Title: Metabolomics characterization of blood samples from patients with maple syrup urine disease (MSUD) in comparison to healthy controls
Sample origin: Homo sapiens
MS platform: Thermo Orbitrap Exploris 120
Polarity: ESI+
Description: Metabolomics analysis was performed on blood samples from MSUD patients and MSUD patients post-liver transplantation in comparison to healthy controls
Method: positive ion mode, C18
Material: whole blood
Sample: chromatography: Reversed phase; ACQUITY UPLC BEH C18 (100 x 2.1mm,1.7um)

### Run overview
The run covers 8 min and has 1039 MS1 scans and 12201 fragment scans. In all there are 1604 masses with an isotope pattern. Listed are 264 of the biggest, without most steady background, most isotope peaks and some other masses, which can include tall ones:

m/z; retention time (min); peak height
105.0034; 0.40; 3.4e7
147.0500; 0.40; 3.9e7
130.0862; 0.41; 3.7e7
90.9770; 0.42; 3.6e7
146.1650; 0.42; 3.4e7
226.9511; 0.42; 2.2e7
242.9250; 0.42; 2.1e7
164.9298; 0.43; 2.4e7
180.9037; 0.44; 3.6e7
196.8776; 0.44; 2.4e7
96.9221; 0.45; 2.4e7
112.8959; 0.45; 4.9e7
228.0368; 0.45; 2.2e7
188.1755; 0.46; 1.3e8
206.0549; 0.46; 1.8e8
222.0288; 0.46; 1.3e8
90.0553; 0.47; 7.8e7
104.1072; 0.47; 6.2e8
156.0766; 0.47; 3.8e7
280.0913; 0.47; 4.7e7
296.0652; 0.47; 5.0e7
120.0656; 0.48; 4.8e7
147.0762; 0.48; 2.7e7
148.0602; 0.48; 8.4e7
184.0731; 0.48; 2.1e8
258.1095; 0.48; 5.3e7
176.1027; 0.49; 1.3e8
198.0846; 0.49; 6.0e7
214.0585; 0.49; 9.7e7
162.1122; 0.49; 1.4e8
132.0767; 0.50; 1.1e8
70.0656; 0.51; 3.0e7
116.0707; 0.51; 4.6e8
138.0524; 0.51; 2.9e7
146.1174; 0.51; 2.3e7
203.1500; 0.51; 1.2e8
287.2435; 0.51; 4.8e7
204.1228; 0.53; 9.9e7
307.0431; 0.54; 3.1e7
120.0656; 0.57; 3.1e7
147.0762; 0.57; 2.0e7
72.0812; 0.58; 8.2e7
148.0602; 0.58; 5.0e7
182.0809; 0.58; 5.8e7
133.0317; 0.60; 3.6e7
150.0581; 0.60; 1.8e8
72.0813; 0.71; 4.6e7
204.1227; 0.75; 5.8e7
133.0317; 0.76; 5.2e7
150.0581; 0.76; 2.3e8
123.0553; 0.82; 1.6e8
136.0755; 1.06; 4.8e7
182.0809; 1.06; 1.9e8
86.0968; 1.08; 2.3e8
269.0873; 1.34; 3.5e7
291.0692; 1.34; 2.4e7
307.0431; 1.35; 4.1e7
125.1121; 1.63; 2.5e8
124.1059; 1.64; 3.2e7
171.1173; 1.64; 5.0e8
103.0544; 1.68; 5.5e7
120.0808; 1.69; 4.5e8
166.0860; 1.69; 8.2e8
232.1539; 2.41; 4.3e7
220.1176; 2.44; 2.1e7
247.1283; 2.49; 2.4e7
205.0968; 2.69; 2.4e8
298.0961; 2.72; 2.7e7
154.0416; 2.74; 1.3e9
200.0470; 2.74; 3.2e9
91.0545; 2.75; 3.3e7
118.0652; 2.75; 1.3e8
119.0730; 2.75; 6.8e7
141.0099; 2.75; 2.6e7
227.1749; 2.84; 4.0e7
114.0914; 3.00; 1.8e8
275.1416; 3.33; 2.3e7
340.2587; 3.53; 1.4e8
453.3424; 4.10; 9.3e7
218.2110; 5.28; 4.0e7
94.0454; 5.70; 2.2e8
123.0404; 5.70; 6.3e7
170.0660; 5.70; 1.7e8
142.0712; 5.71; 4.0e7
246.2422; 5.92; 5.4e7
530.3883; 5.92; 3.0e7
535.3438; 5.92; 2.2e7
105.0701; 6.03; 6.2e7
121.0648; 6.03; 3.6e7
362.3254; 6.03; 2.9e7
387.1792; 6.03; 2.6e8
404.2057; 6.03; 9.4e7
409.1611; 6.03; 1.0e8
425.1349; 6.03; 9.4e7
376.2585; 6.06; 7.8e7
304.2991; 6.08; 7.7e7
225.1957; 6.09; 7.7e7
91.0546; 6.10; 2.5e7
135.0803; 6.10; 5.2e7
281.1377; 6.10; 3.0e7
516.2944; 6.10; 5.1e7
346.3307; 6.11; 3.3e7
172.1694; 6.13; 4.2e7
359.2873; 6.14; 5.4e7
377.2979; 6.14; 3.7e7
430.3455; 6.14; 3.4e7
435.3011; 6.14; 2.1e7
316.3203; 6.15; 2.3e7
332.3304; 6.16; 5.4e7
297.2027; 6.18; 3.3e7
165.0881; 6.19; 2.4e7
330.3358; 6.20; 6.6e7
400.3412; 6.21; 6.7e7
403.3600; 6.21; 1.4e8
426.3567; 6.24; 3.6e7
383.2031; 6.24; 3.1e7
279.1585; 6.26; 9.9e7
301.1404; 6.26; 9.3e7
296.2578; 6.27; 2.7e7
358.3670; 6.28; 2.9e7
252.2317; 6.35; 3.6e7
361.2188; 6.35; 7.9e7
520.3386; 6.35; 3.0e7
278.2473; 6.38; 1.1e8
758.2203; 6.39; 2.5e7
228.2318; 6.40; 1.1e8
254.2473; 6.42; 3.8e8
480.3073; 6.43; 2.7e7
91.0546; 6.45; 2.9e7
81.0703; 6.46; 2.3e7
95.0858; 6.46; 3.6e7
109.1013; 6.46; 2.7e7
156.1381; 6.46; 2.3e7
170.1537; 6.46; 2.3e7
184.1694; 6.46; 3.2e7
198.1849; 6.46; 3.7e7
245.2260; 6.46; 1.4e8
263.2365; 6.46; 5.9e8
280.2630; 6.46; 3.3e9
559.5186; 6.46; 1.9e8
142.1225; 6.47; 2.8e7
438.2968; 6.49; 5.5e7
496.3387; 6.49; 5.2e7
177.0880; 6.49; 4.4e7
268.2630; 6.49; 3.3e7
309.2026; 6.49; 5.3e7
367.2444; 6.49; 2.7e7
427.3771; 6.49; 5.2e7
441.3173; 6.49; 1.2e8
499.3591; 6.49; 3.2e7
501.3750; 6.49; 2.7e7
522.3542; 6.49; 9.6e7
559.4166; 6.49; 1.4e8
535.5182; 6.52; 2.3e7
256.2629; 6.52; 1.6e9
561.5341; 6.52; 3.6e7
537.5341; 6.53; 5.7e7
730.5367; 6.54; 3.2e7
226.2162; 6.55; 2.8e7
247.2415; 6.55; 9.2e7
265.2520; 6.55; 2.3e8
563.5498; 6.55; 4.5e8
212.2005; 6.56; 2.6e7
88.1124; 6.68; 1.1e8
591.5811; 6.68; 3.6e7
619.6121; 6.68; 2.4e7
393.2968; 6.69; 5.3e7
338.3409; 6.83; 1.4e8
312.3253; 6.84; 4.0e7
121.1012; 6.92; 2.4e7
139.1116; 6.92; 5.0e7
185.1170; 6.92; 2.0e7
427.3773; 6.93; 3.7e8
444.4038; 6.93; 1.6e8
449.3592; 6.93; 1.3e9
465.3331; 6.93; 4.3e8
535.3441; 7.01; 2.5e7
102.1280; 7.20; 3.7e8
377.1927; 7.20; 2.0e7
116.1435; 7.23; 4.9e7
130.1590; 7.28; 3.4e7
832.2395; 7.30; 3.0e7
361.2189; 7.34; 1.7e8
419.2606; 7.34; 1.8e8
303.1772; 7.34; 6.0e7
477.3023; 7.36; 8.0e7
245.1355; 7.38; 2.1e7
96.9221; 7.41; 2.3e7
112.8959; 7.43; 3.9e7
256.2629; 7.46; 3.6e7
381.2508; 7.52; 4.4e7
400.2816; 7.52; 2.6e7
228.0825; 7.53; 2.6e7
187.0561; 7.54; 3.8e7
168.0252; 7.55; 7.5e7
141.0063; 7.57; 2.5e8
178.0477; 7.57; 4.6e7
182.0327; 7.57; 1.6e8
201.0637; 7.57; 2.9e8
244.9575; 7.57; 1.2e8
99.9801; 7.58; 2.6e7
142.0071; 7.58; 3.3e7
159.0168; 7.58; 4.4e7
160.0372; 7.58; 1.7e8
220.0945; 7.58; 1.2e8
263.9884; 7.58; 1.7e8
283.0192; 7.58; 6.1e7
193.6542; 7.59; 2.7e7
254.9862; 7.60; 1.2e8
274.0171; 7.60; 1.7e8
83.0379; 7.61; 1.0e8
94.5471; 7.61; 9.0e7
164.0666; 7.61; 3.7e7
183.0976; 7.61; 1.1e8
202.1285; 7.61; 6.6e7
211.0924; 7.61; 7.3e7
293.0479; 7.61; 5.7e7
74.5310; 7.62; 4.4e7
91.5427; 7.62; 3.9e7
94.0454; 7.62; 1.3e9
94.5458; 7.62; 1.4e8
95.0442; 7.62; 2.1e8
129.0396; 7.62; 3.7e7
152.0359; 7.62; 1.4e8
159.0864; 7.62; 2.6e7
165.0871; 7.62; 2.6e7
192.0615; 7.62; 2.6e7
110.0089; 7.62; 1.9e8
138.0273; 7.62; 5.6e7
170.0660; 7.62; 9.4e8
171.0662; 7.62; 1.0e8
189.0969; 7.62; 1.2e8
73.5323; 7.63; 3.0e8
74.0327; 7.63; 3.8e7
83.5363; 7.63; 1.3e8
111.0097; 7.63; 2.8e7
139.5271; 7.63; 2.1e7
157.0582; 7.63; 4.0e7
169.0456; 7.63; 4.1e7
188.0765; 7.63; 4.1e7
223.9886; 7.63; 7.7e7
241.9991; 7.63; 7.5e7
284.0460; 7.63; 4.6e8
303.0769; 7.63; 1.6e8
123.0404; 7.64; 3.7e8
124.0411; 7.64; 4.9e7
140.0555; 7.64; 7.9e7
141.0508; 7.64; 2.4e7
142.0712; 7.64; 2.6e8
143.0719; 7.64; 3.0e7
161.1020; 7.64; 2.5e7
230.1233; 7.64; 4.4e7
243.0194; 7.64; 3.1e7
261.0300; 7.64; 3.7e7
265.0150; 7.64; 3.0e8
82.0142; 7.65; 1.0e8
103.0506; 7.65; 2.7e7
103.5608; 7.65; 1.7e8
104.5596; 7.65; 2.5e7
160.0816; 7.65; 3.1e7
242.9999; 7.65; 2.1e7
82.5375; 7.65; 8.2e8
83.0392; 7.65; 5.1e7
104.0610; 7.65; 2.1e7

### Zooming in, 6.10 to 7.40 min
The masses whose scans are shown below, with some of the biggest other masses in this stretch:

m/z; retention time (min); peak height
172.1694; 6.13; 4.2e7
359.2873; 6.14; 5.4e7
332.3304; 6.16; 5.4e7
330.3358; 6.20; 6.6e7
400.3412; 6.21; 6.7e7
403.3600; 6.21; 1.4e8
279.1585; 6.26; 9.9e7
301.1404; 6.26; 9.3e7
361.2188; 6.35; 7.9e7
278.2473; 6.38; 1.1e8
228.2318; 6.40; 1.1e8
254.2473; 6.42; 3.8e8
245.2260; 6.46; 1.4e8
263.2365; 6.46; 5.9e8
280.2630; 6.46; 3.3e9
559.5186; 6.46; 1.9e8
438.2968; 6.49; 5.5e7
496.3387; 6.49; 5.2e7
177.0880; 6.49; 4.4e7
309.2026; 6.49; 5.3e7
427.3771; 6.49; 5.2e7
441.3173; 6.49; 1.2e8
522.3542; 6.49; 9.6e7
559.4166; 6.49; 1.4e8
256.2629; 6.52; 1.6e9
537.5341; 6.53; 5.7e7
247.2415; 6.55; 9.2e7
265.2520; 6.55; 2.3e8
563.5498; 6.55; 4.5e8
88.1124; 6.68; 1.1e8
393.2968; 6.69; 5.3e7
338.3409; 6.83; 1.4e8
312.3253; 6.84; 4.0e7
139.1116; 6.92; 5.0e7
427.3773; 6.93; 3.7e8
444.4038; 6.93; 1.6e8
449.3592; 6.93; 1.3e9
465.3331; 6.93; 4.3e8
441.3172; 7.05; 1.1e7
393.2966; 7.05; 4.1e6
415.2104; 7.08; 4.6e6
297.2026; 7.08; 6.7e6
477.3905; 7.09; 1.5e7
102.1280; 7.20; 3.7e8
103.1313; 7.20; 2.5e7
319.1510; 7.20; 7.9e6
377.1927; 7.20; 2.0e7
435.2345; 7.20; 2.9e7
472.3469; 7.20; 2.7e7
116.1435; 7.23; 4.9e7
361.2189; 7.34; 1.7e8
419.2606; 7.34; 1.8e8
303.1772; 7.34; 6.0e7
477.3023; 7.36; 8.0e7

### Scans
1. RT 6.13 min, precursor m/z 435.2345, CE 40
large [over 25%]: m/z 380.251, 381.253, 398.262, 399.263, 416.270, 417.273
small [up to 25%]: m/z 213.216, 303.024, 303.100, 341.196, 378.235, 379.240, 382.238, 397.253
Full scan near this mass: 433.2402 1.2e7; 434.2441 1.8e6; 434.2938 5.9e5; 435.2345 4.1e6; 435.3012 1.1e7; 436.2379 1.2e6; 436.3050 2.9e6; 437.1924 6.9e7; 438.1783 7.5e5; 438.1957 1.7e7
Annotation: Best ion formula, uncertain: C19H40KO8+. This ion alone may not settle the call. The spectrum may be mixed.

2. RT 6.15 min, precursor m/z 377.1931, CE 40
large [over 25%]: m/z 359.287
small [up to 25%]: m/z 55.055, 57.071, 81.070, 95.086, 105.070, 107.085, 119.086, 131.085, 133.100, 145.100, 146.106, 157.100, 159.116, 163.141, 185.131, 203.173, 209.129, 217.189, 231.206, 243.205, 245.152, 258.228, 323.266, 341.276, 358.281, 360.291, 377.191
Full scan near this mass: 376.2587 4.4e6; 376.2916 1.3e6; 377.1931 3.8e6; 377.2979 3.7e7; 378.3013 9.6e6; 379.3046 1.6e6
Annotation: The ion is C16H34KO7+. This ion alone may not settle the call. Much of the strong signal is not assigned to this ion. The spectrum may be mixed.

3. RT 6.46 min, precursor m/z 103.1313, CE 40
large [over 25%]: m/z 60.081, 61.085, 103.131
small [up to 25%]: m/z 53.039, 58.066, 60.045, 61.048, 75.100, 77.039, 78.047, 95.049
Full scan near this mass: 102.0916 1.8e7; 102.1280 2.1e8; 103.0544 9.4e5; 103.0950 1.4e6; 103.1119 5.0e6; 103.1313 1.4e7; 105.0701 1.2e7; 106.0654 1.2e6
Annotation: Mass differences fit C3H6 to 61.085. No formula scored well. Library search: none.

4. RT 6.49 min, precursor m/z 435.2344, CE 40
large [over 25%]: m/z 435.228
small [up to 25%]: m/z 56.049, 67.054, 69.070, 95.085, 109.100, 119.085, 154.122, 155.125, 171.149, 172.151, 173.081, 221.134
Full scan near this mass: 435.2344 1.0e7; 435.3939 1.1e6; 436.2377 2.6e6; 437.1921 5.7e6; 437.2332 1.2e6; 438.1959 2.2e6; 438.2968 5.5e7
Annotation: Low-mass fragments fit 69.070 C5H9+, 67.054 C5H7+, 56.049 C3H6N+. No formula scored well. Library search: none.

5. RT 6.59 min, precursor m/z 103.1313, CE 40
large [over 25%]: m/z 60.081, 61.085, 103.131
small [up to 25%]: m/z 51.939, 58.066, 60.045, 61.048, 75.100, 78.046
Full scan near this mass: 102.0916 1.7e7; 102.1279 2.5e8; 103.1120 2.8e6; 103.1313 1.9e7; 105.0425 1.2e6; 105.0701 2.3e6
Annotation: Mass differences fit C3H6 to 61.085. No formula scored well. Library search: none.

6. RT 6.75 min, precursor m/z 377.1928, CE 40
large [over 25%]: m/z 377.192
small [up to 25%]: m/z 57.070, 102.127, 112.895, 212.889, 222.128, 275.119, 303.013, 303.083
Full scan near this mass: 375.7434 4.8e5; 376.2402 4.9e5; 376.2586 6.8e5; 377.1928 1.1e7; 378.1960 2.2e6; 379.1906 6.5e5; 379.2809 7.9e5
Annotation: The ion is C16H34KO7+. This ion alone may not settle the call.

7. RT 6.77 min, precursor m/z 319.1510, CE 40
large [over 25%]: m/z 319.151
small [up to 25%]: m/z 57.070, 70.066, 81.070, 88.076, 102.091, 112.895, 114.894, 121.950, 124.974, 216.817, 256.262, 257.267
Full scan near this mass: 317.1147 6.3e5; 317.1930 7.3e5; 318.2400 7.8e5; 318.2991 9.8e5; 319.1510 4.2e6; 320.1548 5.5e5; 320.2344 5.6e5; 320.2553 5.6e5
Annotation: Low-mass fragments fit 102.091 C5H12NO+, 88.076 C4H10NO+, 81.070 C6H9+, 70.066 C4H8N+, 57.070 C4H9+. Often a marker: 70.066 (proline immonium); isomers are possible. No formula scored well. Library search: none.

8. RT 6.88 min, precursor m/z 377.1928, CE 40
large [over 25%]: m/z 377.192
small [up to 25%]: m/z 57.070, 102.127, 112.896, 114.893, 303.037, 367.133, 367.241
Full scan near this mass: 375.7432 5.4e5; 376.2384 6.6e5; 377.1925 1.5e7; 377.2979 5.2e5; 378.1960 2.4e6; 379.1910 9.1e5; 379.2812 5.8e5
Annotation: The ion is C16H34KO7+. This ion alone may not settle the call.

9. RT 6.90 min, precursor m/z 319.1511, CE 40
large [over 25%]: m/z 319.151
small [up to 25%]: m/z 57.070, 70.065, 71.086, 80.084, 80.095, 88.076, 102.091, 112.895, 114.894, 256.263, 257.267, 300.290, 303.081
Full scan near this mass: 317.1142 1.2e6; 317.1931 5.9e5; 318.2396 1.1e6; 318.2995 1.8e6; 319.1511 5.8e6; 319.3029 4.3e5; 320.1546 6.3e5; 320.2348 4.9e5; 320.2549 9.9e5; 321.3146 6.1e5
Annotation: Low-mass fragments fit 102.091 C5H12NO+, 88.076 C4H10NO+, 71.086 C5H11+, 70.065 C4H8N+, 57.070 C4H9+. Often a marker: 70.065 (proline immonium); isomers are possible. No formula scored well. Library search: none.

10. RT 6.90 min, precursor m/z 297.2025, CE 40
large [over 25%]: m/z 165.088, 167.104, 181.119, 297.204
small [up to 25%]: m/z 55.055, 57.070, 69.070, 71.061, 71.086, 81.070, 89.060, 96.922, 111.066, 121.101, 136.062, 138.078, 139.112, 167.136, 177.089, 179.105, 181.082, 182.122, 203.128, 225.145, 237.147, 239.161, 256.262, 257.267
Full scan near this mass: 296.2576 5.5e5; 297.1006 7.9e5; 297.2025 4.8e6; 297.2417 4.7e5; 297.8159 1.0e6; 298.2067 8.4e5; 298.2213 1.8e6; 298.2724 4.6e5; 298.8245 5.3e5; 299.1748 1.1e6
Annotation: Low-mass fragments fit 138.078 C5H8N5+. Candidate ion formulas, none certain: C13H25N6O2+ 0.32. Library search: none.

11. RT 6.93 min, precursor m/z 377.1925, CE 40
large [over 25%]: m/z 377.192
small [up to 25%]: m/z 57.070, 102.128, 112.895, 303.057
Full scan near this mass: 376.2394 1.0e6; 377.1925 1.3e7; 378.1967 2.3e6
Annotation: The ion is C16H34KO7+. This ion alone may not settle the call.

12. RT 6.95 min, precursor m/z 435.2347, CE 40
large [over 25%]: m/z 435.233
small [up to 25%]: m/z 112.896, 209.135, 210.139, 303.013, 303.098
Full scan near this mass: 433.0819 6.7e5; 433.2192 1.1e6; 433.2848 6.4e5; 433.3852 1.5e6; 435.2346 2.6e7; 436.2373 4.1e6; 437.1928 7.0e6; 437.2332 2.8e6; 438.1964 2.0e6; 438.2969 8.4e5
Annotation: The ion is C19H40KO8+. This ion alone may not settle the call.

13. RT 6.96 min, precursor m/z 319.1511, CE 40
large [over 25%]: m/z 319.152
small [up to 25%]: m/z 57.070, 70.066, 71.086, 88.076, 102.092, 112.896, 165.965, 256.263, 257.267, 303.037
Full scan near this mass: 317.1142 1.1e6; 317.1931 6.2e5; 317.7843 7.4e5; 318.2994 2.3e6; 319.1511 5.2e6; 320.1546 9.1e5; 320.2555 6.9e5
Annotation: Low-mass fragments fit 102.092 C5H12NO+, 88.076 C4H10NO+, 57.070 C4H9+. No formula scored well. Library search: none.

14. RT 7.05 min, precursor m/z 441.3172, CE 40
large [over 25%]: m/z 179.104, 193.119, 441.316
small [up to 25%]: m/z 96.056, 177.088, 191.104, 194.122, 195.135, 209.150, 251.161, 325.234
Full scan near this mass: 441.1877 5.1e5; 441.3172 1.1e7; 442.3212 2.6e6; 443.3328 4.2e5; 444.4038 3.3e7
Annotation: Low-mass fragments fit 96.056 C4H6N3+. Candidate ion formulas, none certain: C21H41N6O4+ 0.30. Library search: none.

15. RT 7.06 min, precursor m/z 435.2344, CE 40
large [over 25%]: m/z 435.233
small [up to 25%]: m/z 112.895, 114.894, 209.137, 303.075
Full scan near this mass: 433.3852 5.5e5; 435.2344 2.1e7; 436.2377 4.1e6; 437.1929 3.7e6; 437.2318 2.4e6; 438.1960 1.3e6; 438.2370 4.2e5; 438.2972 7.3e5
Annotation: Best ion formula, uncertain: C19H40KO8+. This ion alone may not settle the call.

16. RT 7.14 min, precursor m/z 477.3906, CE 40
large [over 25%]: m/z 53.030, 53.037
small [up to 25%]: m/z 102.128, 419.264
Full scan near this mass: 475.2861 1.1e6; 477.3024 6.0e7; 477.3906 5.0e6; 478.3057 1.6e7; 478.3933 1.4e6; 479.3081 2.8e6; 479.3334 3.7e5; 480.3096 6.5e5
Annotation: The ion is C28H54NaO4+. This ion alone may not settle the call. The spectrum may be mixed.

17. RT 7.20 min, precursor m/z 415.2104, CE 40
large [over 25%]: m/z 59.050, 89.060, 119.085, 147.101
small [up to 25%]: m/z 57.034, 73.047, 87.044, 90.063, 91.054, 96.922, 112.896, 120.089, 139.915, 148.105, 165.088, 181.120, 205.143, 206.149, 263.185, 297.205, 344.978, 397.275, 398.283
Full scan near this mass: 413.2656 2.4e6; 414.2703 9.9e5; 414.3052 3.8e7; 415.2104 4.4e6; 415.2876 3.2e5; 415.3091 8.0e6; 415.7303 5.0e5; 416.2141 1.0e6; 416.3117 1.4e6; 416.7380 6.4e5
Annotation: Best ion formula, uncertain: C24H31O6+. Estimated probability 0.57. The spectrum may be mixed.
Structure candidates, most likely first:
Dimethyldibenzylidene sorbitol, Cc1ccc(C2OC3COC(c4ccc(C)c(C)c4)OC3C(C(O)CO)O2)cc1C as [M+H]+ 0.06
Schizandrin, COc1cc2c(c(OC)c1OC)-c1c(cc(OC)c(OC)c1OC)CC(C)(O)C(C)C2 as [M+H-H2O]+ 0.05
not listed 0.89
Assigned peaks:
205.143 C10H21O4+
147.101 C7H15O3+
119.085 C9H11+
91.054 C7H7+
87.044 C4H7O2+
59.050 C3H7O+

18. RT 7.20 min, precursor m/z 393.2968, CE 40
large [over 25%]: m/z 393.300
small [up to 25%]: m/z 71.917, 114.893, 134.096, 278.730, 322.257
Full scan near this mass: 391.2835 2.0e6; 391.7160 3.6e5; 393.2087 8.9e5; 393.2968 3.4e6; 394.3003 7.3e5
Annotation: Low-mass fragments fit 134.096 C9H12N+. No formula scored well. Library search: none.

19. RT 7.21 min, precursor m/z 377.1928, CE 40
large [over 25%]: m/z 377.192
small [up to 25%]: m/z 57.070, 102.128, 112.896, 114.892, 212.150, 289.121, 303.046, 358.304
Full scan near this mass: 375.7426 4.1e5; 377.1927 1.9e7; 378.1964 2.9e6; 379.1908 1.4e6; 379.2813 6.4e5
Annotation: The ion is C16H34KO7+. This ion alone may not settle the call.

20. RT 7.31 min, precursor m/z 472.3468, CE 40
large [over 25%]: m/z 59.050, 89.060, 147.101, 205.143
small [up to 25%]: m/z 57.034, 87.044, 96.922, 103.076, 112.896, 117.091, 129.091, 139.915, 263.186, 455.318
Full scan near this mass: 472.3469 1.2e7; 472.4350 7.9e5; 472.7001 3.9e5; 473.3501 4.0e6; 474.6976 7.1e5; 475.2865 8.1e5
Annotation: Ion C22H50NO9+, likely [M+NH4]+ of C22H46O9; structure open. Estimated probability 0.99.
Assigned peaks:
205.143 C10H21O4+
147.101 C7H15O3+
117.091 C6H13O2+
89.060 C4H9O2+
87.044 C4H7O2+
59.050 C3H7O+
57.034 C3H5O+

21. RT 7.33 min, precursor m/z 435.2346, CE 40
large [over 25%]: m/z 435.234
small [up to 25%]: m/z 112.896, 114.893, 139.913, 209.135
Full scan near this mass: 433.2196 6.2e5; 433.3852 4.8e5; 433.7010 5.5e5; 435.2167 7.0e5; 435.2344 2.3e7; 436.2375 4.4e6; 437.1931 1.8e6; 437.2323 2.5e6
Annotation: Best ion formula, uncertain: C19H40KO8+. This ion alone may not settle the call.

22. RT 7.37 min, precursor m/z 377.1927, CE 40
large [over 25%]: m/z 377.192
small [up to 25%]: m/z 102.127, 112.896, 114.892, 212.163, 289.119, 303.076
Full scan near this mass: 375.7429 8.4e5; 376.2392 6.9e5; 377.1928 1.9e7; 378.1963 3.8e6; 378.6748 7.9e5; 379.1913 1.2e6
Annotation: The ion is C16H34KO7+. This ion alone may not settle the call.

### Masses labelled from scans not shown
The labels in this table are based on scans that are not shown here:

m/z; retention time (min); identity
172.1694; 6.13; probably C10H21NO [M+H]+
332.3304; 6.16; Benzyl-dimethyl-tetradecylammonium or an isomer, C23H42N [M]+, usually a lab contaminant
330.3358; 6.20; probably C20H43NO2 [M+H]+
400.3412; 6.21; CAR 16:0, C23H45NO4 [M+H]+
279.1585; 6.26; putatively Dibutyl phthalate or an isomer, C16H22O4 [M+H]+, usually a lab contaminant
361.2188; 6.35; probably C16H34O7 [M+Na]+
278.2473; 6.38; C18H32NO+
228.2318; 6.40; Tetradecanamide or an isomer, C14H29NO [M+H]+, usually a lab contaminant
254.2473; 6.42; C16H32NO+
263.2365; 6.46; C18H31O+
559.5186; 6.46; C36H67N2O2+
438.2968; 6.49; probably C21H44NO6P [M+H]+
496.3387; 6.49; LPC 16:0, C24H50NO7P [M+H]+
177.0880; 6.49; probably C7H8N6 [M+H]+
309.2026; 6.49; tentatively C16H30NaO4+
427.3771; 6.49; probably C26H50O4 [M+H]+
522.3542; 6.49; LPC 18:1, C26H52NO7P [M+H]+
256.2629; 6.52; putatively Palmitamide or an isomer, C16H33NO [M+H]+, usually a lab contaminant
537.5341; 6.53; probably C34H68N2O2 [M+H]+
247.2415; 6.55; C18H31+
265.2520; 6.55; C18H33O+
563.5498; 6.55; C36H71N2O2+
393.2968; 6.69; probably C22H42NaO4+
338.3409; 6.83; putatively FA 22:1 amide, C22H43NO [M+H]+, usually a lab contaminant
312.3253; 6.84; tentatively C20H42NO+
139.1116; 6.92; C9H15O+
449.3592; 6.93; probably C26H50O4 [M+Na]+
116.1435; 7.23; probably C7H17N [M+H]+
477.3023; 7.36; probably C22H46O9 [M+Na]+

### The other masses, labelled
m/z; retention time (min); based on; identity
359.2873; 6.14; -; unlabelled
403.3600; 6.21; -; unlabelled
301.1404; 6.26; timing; probably [M+Na]+ of the molecule that gives 279.1585 (putatively Dibutyl phthalate or an isomer), usually a lab contaminant
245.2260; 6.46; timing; probably [M+H-H2O]+ of the molecule that gives 263.2365 (C18H30O)
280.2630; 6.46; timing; probably [M+NH4]+ of the molecule that gives 263.2365 (C18H30O)
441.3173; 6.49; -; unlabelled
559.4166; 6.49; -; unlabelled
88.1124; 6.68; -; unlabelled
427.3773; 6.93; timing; probably [M+H]+ of the molecule that gives 449.3592 (C26H50O4)
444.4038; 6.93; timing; probably [M+NH4]+ of the molecule that gives 449.3592 (C26H50O4)
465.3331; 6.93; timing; probably [M+K]+ of the molecule that gives 449.3592 (C26H50O4)
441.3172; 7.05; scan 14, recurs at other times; unlabelled (perhaps background, or a peak's tail)
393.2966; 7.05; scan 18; unlabelled
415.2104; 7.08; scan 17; tentatively C24H31O6+ (the spectrum may be mixed)
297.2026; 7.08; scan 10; unlabelled
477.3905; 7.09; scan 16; probably C28H54NaO4+ (the spectrum may be mixed)
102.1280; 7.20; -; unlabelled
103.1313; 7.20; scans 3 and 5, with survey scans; probably an isotope peak of 102.1280
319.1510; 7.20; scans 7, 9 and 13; unlabelled
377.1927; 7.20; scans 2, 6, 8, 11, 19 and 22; probably C16H34KO7+ (the spectrum may be mixed)
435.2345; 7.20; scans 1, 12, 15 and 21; tentatively C19H40KO8+ (the spectrum may be mixed)
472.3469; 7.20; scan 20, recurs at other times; probably C22H46O9 [M+NH4]+ (perhaps background, or a peak's tail)
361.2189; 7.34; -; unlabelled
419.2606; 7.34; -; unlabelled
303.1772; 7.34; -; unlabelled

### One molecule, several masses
- At 6.26 min, 2 masses probably come from one molecule, putatively Dibutyl phthalate or an isomer (C16H22O4), usually a lab contaminant: 279.1585 [M+H]+ and 301.1404 [M+Na]+.
- At 6.46 min, 3 masses probably come from one molecule, C18H30O: 263.2365 [M+H]+, 280.2630 [M+NH4]+ and 245.2260 [M+H-H2O]+.
- At 6.93 min, 4 masses probably come from one molecule, C26H50O4: 449.3592 [M+Na]+, 427.3773 [M+H]+, 444.4038 [M+NH4]+ and 465.3331 [M+K]+.